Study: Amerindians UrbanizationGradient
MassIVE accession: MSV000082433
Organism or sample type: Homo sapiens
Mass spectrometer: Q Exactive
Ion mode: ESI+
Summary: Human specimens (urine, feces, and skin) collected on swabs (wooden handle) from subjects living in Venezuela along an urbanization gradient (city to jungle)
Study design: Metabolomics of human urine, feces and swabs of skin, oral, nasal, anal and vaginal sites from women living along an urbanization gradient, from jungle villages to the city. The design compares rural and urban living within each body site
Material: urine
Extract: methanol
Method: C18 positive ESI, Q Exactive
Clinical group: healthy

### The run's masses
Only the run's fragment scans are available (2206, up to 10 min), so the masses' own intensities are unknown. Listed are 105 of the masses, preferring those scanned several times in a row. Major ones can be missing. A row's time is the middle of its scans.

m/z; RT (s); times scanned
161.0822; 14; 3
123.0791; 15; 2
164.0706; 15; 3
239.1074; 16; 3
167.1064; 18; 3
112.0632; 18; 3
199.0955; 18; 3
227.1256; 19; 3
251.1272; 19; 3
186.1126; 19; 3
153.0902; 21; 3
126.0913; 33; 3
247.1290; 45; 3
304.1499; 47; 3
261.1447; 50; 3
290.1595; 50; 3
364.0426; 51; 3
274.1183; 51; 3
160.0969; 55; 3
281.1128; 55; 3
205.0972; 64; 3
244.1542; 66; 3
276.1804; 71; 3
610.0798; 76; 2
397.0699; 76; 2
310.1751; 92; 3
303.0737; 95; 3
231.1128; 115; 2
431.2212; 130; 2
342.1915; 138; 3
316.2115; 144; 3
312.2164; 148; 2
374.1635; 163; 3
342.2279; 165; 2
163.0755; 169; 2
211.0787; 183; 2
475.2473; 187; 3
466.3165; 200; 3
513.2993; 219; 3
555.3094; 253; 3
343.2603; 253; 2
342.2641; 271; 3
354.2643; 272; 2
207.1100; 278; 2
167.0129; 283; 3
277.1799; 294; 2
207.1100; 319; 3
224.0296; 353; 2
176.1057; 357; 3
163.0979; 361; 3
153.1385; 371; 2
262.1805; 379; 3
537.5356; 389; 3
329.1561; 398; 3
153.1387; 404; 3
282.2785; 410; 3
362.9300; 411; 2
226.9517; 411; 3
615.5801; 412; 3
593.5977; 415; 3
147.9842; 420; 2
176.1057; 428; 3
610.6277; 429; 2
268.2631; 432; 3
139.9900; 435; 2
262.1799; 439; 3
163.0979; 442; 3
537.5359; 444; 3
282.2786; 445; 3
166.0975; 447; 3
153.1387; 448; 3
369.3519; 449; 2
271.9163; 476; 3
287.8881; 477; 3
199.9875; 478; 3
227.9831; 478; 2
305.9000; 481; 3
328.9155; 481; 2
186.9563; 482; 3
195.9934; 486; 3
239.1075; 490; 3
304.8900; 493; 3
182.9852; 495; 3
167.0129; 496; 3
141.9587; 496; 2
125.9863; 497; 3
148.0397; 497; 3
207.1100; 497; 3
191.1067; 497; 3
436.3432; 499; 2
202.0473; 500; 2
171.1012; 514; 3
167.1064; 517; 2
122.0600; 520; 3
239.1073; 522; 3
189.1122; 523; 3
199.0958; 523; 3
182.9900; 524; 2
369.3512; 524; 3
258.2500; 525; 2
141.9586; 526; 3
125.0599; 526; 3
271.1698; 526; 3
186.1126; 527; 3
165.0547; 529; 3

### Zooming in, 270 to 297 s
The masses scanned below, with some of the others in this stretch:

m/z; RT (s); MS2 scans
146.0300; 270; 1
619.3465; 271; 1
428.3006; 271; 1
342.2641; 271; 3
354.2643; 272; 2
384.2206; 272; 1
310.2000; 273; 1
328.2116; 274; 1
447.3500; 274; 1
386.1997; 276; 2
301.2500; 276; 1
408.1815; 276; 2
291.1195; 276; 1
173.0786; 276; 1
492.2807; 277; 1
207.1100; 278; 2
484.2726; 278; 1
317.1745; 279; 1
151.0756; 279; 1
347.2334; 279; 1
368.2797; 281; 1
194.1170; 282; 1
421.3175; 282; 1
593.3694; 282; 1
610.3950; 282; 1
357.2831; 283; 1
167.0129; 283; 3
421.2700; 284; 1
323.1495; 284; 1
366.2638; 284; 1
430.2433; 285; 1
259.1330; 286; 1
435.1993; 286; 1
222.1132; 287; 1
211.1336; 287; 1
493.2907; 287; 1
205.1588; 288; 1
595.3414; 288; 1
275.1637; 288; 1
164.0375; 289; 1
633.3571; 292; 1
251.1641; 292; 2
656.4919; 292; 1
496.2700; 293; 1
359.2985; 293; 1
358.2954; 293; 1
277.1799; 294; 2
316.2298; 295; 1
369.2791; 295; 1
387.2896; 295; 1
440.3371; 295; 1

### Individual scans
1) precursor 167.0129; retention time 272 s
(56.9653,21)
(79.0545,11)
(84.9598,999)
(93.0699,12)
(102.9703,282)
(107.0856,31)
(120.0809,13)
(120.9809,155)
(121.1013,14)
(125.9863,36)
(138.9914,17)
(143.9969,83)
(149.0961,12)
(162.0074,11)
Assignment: Likely inorganic or metal-containing ion. Confidence 0.80.

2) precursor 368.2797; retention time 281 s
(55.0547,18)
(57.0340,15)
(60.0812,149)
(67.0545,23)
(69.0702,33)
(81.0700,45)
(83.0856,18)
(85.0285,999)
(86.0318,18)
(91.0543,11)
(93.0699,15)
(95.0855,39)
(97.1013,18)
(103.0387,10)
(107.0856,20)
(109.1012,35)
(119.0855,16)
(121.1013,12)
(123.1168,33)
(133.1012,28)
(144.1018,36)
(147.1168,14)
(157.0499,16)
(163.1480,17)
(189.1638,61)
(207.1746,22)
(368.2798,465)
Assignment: Lipid: CAR 14:2 (C21H37NO4, [M+H]+). Double-bond position and branching are not determined.
Peaks: 60.0812: C3H10N+; 81.0700: C6H9+; 85.0285: C4H5O2+; 189.1638: C14H21+ (C7H17NO4 lost); 368.2798: C21H38NO4+ (precursor)

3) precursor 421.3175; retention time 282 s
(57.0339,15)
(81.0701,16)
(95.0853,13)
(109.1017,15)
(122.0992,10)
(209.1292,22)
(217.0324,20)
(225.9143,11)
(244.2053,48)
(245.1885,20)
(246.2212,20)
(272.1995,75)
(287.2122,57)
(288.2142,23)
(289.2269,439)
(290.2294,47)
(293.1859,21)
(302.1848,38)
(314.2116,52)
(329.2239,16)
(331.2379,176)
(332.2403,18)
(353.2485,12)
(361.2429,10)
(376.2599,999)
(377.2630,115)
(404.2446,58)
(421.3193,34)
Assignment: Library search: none. Tentative formulas, best first: C23H41N4O3+, score 0.17. Precursor loses C2H7N to 376.2599.

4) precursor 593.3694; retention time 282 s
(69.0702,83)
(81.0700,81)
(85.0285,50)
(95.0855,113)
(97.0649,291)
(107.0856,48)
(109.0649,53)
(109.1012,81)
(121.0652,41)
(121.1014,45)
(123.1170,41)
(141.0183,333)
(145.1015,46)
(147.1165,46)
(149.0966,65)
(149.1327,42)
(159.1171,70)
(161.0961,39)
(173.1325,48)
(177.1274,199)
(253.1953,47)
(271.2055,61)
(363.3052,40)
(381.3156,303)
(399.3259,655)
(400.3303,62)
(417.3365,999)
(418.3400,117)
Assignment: Likely formula C33H52O9 ([M+H]+, ion C33H53O9+). Confidence 0.97. Likely class: Steroids and steroid derivatives.
Peaks: 69.0702: C5H9+; 81.0700: C6H9+; 85.0285: C4H5O2+; 95.0855: C7H11+; 97.0649: C6H9O+; 107.0856: C8H11+; 109.0649: C7H9O+; 109.1012: C8H13+; 121.0652: C8H9O+; 121.1014: C9H13+; 123.1170: C9H15+; 141.0183: C6H5O4+; 145.1015: C11H13+; 147.1165: C11H15+; 149.0966: C10H13O+; 149.1327: C11H17+; 159.1171: C12H15+; 173.1325: C13H17+; 177.1274: C12H17O+; 253.1953: C19H25+; 271.2055: C19H27O+; 363.3052: C27H39+; 381.3156: C27H41O+; 399.3259: C27H43O2+ (C6H10O7 lost); 417.3365: C27H45O3+ (C6H8O6 lost)

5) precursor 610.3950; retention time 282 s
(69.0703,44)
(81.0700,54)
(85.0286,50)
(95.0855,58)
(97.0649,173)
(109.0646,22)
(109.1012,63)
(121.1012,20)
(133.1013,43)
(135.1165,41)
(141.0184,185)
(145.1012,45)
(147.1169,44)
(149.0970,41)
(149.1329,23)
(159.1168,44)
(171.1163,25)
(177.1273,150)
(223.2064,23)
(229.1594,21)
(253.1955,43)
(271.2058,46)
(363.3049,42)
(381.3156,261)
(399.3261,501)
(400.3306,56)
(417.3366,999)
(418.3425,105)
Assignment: Comes out with scan 4, and the two masses fit one molecule, C33H52O9, as [M+H]+ there and [M+NH4]+ here. The ion is then C33H56NO9+.
Peaks: 69.0703: C5H9+; 81.0700: C6H9+; 85.0286: C4H5O2+; 95.0855: C7H11+; 97.0649: C6H9O+; 109.1012: C8H13+; 133.1013: C10H13+; 135.1165: C10H15+; 141.0184: C6H5O4+; 145.1012: C11H13+; 147.1169: C11H15+; 149.0970: C10H13O+; 159.1168: C12H15+; 177.1273: C12H17O+; 253.1955: C19H25+; 271.2058: C19H27O+; 381.3156: C27H41O+; 399.3261: C27H43O2+; 417.3366: C27H45O3+ (C6H11NO6 lost)

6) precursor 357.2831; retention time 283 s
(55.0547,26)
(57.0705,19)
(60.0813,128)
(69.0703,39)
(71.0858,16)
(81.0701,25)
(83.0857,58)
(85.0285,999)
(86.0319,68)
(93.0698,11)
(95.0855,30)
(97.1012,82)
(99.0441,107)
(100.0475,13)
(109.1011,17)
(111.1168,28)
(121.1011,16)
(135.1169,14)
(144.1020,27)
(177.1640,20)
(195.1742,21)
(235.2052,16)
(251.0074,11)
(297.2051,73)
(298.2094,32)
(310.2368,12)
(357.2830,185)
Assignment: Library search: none. No confident formula. Small ions: 97.1012 C7H13+, 85.0285 C4H5O2+, 83.0857 C6H11+, 60.0813 C3H10N+.

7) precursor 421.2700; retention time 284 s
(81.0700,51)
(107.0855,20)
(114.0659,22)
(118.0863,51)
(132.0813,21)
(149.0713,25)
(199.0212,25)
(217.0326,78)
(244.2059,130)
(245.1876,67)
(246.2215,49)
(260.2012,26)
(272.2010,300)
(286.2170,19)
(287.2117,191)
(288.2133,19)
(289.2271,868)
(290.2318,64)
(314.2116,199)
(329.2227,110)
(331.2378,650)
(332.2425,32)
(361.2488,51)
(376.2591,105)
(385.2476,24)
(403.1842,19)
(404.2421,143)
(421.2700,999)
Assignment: Tentative composition C23H37N2O5+. Confidence 0.77.
Peaks: 81.0700: C6H9+; 118.0863: C5H12NO2+; 244.2059: C17H26N+ (C6H11NO5 lost); 246.2215: C17H28N+ (C6H9NO5 lost); 272.2010: C18H26NO+ (C5H11NO4 lost); 287.2117: C18H27N2O+ (C5H10O4 lost); 289.2271: C18H29N2O+ (C5H8O4 lost); 314.2116: C20H28NO2+ (C3H9NO3 lost); 329.2227: C20H29N2O2+ (C3H8O3 lost); 331.2378: C20H31N2O2+ (C3H6O3 lost); 361.2488: C21H33N2O3+ (C2H4O2 lost); 404.2421: C23H34NO5+ (NH3 lost); 421.2700: C23H37N2O5+ (precursor)

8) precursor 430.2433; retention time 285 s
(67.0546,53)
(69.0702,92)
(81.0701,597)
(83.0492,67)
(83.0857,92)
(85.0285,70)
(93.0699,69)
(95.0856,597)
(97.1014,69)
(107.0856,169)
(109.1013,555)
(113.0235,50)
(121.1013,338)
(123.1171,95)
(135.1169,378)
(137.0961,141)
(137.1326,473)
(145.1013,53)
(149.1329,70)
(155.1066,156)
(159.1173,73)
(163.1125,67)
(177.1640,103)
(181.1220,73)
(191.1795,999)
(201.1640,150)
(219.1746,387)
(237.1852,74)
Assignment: Likely formula C21H32O8 ([M+NH4]+, ion C21H36NO8+). Confidence 0.96.
Peaks: 67.0546: C5H7+; 69.0702: C5H9+; 81.0701: C6H9+; 83.0492: C5H7O+; 83.0857: C6H11+; 85.0285: C4H5O2+; 93.0699: C7H9+; 95.0856: C7H11+; 97.1014: C7H13+; 107.0856: C8H11+; 109.1013: C8H13+; 113.0235: C5H5O3+; 121.1013: C9H13+; 123.1171: C9H15+; 135.1169: C10H15+; 137.0961: C9H13O+; 137.1326: C10H17+; 145.1013: C11H13+; 149.1329: C11H17+; 155.1066: C9H15O2+; 159.1173: C12H15+; 163.1125: C11H15O+; 177.1640: C13H21+; 181.1220: C11H17O2+; 191.1795: C14H23+; 201.1640: C15H21+; 219.1746: C15H23O+; 237.1852: C15H25O2+ (C6H11NO6 lost)

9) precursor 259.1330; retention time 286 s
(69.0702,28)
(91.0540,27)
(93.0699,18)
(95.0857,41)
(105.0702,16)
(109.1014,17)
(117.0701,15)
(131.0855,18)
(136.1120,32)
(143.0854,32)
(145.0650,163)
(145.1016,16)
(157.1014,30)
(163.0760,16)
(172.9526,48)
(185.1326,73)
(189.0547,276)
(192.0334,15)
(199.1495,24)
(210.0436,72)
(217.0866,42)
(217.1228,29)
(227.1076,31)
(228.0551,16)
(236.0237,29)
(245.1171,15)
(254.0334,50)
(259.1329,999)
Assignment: Ion formula C16H19O3+; adduct and structure open. Confidence 0.94.
Peaks: 69.0702: C5H9+ (C11H10O3 lost); 91.0540: C7H7+ (C9H12O3 lost); 93.0699: C7H9+ (C9H10O3 lost); 95.0857: C7H11+ (C9H8O3 lost); 105.0702: C8H9+ (C8H10O3 lost); 109.1014: C8H13+ (C8H6O3 lost); 117.0701: C9H9+ (C7H10O3 lost); 131.0855: C10H11+ (C6H8O3 lost); 143.0854: C11H11+ (C5H8O3 lost); 145.0650: C10H9O+ (C6H10O2 lost); 145.1016: C11H13+ (C5H6O3 lost); 157.1014: C12H13+ (C4H6O3 lost); 163.0760: C10H11O2+ (C6H8O lost); 185.1326: C14H17+ (C2H2O3 lost); 189.0547: C11H9O3+ (C5H10 lost); 217.0866: C13H13O3+ (C3H6 lost); 217.1228: C14H17O2+ (C2H2O lost); 227.1076: C15H15O2+ (CH4O lost); 245.1171: C15H17O3+ (CH2 lost); 259.1329: C16H19O3+ (precursor)

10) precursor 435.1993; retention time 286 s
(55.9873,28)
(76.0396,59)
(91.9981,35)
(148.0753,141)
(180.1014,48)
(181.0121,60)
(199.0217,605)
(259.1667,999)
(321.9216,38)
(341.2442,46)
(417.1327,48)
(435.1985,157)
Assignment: Comes out with scan 8, and the two masses fit one molecule, C21H32O8, as [M+NH4]+ there and [M+Na]+ here. The ion is then C21H32NaO8+.
Peaks: 199.0217: C6H8NaO6+; 259.1667: C15H24NaO2+ (C6H8O6 lost); 435.1985: C21H32NaO8+ (precursor)

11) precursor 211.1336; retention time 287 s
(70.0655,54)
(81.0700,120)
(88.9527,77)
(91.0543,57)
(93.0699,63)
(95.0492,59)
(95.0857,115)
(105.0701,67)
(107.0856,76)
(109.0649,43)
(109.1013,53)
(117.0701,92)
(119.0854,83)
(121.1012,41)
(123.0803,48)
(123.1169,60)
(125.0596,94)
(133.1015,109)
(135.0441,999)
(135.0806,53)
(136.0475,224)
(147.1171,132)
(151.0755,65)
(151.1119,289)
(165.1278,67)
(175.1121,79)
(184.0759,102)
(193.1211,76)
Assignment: Likely formula C12H18O3 ([M+H]+, ion C12H19O3+). Some main peaks are unassigned, so the spectrum may be mixed.

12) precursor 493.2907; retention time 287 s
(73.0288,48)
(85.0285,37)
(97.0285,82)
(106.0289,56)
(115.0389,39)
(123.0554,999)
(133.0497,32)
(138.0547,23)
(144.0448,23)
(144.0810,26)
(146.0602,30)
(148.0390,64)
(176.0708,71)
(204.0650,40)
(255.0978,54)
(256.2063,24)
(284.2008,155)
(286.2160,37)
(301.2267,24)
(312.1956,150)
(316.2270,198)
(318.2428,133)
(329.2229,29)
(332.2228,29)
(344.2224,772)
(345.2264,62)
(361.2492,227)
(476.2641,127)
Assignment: Ion formula C26H41N2O7+; adduct and structure open. Confidence 0.96.
Peaks: 73.0288: C3H5O2+; 97.0285: C5H5O2+; 106.0289: C6H4NO+; 123.0554: C6H7N2O+; 148.0390: C8H6NO2+; 176.0708: C10H10NO2+; 204.0650: C11H10NO3+; 255.0978: C11H15N2O5+; 284.2008: C19H26NO+; 312.1956: C20H26NO2+ (C6H15NO5 lost); 316.2270: C20H30NO2+ (C6H11NO5 lost); 318.2428: C20H32NO2+ (C6H9NO5 lost); 344.2224: C21H30NO3+ (C5H11NO4 lost); 361.2492: C21H33N2O3+ (C5H8O4 lost); 476.2641: C26H38NO7+ (NH3 lost)

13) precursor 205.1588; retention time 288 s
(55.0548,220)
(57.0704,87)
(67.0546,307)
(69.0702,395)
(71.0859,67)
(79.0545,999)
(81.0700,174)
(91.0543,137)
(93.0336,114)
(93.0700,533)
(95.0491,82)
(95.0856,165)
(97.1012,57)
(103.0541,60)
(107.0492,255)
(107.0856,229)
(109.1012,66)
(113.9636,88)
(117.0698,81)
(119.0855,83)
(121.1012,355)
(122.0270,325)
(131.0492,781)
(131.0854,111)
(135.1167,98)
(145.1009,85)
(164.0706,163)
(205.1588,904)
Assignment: Ion formula C14H21O+; adduct and structure open. Confidence 0.94.
Peaks: 55.0548: C4H7+ (C10H14O lost); 57.0704: C4H9+ (C10H12O lost); 67.0546: C5H7+ (C9H14O lost); 69.0702: C5H9+ (C9H12O lost); 71.0859: C5H11+ (C9H10O lost); 79.0545: C6H7+ (C8H14O lost); 81.0700: C6H9+ (C8H12O lost); 91.0543: C7H7+ (C7H14O lost); 93.0336: C6H5O+ (C8H16 lost); 93.0700: C7H9+ (C7H12O lost); 95.0491: C6H7O+ (C8H14 lost); 95.0856: C7H11+ (C7H10O lost); 97.1012: C7H13+ (C7H8O lost); 103.0541: C8H7+ (C6H14O lost); 107.0492: C7H7O+ (C7H14 lost); 107.0856: C8H11+ (C6H10O lost); 109.1012: C8H13+ (C6H8O lost); 117.0698: C9H9+ (C5H12O lost); 119.0855: C9H11+ (C5H10O lost); 121.1012: C9H13+ (C5H8O lost); 131.0854: C10H11+ (C4H10O lost); 135.1167: C10H15+ (C4H6O lost); 145.1009: C11H13+ (C3H8O lost); 205.1588: C14H21O+ (precursor)

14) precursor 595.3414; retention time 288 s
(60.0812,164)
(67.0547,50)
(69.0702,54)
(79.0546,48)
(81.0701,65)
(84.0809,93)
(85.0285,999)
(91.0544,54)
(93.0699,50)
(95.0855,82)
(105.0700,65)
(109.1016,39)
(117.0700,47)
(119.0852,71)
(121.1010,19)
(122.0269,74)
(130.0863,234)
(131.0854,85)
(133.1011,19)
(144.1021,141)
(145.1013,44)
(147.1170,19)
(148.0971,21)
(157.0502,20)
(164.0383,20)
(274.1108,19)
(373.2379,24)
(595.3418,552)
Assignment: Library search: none. Tentative formulas, best first: C31H51N2O7S+, score 0.09. Small ions: 144.1021 C7H14NO2+, 131.0854 C10H11+, 119.0852 C9H11+, 105.0700 C8H9+, 95.0855 C7H11+, 93.0699 C7H9+, 91.0544 C7H7+, 85.0285 C4H5O2+, 84.0809 C5H10N+, 81.0701 C6H9+, 69.0702 C5H9+, 60.0812 C3H10N+.

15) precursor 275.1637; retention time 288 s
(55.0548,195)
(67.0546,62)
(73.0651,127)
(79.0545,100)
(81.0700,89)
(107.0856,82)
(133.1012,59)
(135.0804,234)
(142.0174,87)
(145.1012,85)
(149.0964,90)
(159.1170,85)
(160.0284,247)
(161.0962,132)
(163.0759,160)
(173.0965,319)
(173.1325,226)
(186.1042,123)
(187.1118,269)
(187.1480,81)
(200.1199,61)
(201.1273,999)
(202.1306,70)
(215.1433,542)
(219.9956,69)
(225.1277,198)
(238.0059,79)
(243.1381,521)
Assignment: Ion formula C17H23O3+; adduct and structure open. Confidence 0.99.
Peaks: 55.0548: C4H7+; 67.0546: C5H7+; 73.0651: C4H9O+; 79.0545: C6H7+ (C11H16O3 lost); 81.0700: C6H9+ (C11H14O3 lost); 107.0856: C8H11+ (C9H12O3 lost); 133.1012: C10H13+ (C7H10O3 lost); 135.0804: C9H11O+ (C8H12O2 lost); 145.1012: C11H13+ (C6H10O3 lost); 149.0964: C10H13O+ (C7H10O2 lost); 159.1170: C12H15+ (C5H8O3 lost); 161.0962: C11H13O+ (C6H10O2 lost); 163.0759: C10H11O2+ (C7H12O lost); 173.0965: C12H13O+ (C5H10O2 lost); 173.1325: C13H17+ (C4H6O3 lost); 186.1042: C13H14O+•; 187.1118: C13H15O+ (C4H8O2 lost); 187.1480: C14H19+ (C3H4O3 lost); 201.1273: C14H17O+ (C3H6O2 lost); 215.1433: C15H19O+ (C2H4O2 lost); 225.1277: C16H17O+; 243.1381: C16H19O2+ (CH4O lost)

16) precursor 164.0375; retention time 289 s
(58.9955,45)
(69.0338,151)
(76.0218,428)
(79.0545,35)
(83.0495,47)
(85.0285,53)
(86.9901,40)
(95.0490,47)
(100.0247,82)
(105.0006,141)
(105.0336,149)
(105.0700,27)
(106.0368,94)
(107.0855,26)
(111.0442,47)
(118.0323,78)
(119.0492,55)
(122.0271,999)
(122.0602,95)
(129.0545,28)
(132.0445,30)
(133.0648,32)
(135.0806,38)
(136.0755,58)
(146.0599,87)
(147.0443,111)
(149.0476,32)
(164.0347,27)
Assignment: [M+H]+ of C5H9NO3S; a weak lead is N-acetyl-l-cysteine, CC(=O)NC(CS)C(=O)O or something close to it. Confidence 0.68. Likely class: Carboxylic acids and derivatives.
Ranked candidates for C5H9NO3S [M+H]+: N-acetyl-l-cysteine, CC(=O)NC(CS)C(=O)O: 29%; other: 71%
Peaks: 58.9955: C2H3S+ (C3H7NO3 lost); 69.0338: C4H5O+ (CH5NO2S lost); 76.0218: C2H6NS+ (C3H4O3 lost); 83.0495: C5H7O+ (H3NO2S lost); 85.0285: C4H5O2+ (CH5NOS lost); 86.9901: C3H3OS+ (C2H7NO2 lost); 105.0006: C3H5O2S+ (C2H5NO lost); 118.0323: C4H8NOS+ (CH2O2 lost); 122.0271: C3H8NO2S+ (C2H2O lost)

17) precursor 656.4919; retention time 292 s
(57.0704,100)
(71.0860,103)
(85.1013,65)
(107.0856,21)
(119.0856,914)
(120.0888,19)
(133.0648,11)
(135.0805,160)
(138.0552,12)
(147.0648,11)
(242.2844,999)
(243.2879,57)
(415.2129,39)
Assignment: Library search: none. Tentative formulas, best first: C37H70NO6S+, score 0.46; C40H66NO6+, score 0.18. Small ions: 119.0856 C9H11+, 85.1013 C6H13+, 71.0860 C5H11+, 57.0704 C4H9+.

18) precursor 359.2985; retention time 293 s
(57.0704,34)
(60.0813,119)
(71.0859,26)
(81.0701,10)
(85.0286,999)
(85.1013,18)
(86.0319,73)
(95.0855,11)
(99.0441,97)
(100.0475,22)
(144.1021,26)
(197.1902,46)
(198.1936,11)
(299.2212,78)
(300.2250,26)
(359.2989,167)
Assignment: Ion formula C20H40NO4+; adduct and structure open. The selected precursor is its M+1 isotope peak. Confidence 0.98.

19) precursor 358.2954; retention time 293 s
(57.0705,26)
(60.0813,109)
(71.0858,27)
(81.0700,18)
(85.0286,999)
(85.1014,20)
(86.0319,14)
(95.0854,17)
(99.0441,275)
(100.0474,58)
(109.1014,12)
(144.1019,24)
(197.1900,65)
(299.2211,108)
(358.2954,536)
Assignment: Level 3: CAR 13:0 | C20H39NO4 | [M+H]+.
Peaks: 60.0813: C3H10N+; 85.0286: C4H5O2+; 99.0441: C5H7O2+; 197.1900: C13H25O+ (C7H15NO3 lost); 299.2211: C17H31O4+ (C3H9N lost); 358.2954: C20H40NO4+ (precursor)

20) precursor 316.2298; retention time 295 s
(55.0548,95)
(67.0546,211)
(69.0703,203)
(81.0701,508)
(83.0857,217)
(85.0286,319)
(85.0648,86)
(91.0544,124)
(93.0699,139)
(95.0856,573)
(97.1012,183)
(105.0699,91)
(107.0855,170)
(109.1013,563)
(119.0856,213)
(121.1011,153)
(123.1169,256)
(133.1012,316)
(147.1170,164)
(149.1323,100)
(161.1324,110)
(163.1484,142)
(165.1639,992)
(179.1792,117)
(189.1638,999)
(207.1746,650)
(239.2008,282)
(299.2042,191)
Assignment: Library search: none. Tentative formulas, best first: C17H34NO2S+, score 0.87. The first would be C17H33NO2S as [M+H]+. Under C17H34NO2S+: assigned ions: 299.2042 C17H31O2S+, 239.2008 C15H27O2+, 207.1746 C14H23O+, 189.1638 C14H21+, 179.1792 C13H23+, 165.1639 C12H21+, 163.1484 C12H19+, 161.1324 C12H17+, 149.1323 C11H17+, 147.1170 C11H15+, 133.1012 C10H13+, 123.1169 C9H15+, 121.1011 C9H13+, 119.0856 C9H11+, 109.1013 C8H13+, 107.0855 C8H11+, 105.0699 C8H9+, 97.1012 C7H13+, 95.0856 C7H11+, 93.0699 C7H9+, 91.0544 C7H7+, 85.0648 C5H9O+, 85.0286 C4H5O2+, 83.0857 C6H11+, 81.0701 C6H9+, 69.0703 C5H9+, 67.0546 C5H7+, 55.0548 C4H7+. Precursor loses NH3 to 299.2042.

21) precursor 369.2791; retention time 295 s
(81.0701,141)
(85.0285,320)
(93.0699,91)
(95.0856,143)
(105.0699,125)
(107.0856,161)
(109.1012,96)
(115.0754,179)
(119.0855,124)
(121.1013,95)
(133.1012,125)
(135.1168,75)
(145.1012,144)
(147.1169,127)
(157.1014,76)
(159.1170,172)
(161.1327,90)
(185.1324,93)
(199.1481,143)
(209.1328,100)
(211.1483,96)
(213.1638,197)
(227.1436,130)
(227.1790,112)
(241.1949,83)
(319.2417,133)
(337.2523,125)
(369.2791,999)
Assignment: Ion formula C25H37O2+; adduct and structure open. Confidence 1.00.
Peaks: 81.0701: C6H9+; 85.0285: C4H5O2+; 93.0699: C7H9+; 95.0856: C7H11+; 105.0699: C8H9+; 107.0856: C8H11+; 109.1012: C8H13+; 115.0754: C6H11O2+; 119.0855: C9H11+; 121.1013: C9H13+; 133.1012: C10H13+; 135.1168: C10H15+; 145.1012: C11H13+; 147.1169: C11H15+; 157.1014: C12H13+; 159.1170: C12H15+; 161.1327: C12H17+; 185.1324: C14H17+ (C11H20O2 lost); 199.1481: C15H19+ (C10H18O2 lost); 209.1328: C16H17+ (C9H20O2 lost); 211.1483: C16H19+ (C9H18O2 lost); 213.1638: C16H21+ (C9H16O2 lost); 227.1436: C16H19O+ (C9H18O lost); 227.1790: C17H23+ (C8H14O2 lost); 241.1949: C18H25+ (C7H12O2 lost); 319.2417: C24H31+; 337.2523: C24H33O+ (CH4O lost); 369.2791: C25H37O2+ (precursor)

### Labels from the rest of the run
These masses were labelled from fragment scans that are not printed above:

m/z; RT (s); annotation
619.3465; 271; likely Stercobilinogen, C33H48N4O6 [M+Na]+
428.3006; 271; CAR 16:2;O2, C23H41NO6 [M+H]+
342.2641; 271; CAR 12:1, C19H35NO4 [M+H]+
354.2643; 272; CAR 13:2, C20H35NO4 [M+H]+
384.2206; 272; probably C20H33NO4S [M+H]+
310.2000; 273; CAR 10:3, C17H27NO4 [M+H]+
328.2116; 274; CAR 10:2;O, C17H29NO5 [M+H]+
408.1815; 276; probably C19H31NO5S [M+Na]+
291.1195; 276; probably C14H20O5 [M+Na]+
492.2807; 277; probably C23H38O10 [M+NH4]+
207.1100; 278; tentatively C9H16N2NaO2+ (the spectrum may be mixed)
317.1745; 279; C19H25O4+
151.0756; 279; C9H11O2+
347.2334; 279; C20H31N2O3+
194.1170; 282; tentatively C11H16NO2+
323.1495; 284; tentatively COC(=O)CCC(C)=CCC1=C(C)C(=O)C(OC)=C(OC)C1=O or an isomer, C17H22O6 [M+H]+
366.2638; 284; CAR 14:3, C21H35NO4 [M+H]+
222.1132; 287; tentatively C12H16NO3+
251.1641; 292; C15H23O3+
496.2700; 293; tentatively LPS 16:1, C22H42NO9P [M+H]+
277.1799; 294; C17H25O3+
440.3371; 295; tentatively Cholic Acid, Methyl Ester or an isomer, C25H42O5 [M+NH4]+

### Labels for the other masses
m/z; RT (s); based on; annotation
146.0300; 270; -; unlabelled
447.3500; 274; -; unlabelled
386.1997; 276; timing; probably [M+H]+ of the molecule that gives 408.1815 (C19H31NO5S)
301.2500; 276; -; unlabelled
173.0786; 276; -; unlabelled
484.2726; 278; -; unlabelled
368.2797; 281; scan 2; CAR 14:2, C21H37NO4 [M+H]+
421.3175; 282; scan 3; unlabelled
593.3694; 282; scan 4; probably C33H52O9 [M+H]+
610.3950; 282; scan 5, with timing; probably [M+NH4]+ of the molecule that gives 593.3694 (C33H52O9)
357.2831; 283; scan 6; unlabelled
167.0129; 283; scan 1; probably an inorganic or metal-containing ion
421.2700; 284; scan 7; tentatively C23H37N2O5+
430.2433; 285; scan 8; probably C21H32O8 [M+NH4]+
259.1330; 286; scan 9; C16H19O3+
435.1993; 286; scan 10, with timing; probably [M+Na]+ of the molecule that gives 430.2433 (C21H32O8)
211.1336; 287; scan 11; probably C12H18O3 [M+H]+ (the spectrum may be mixed)
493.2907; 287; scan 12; C26H41N2O7+
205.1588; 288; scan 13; C14H21O+
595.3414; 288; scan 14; unlabelled
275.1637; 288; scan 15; C17H23O3+
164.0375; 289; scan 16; tentatively N-acetyl-l-cysteine or an isomer, C5H9NO3S [M+H]+
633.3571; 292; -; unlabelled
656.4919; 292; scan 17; unlabelled
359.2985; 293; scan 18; perhaps an isotope peak of C20H40NO4+
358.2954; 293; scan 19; CAR 13:0, C20H39NO4 [M+H]+
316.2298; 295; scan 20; unlabelled
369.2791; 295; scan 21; C25H37O2+
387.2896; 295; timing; probably [M+H-2H2O]+ of the molecule that gives 440.3371 (tentatively Cholic Acid, Methyl Ester or an isomer)

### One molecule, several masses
- At 276 s, 2 masses probably come from one molecule, C19H31NO5S: 408.1815 [M+Na]+ and 386.1997 [M+H]+.
- At 282 s, 2 masses probably come from one molecule, C33H52O9: 593.3694 [M+H]+ and 610.3950 [M+NH4]+.
- At 285 s, 2 masses probably come from one molecule, C21H32O8: 430.2433 [M+NH4]+ and 435.1993 [M+Na]+.
- At 295 s, 2 masses probably come from one molecule, tentatively Cholic Acid, Methyl Ester or an isomer (C25H42O5): 440.3371 [M+NH4]+ and 387.2896 [M+H-2H2O]+.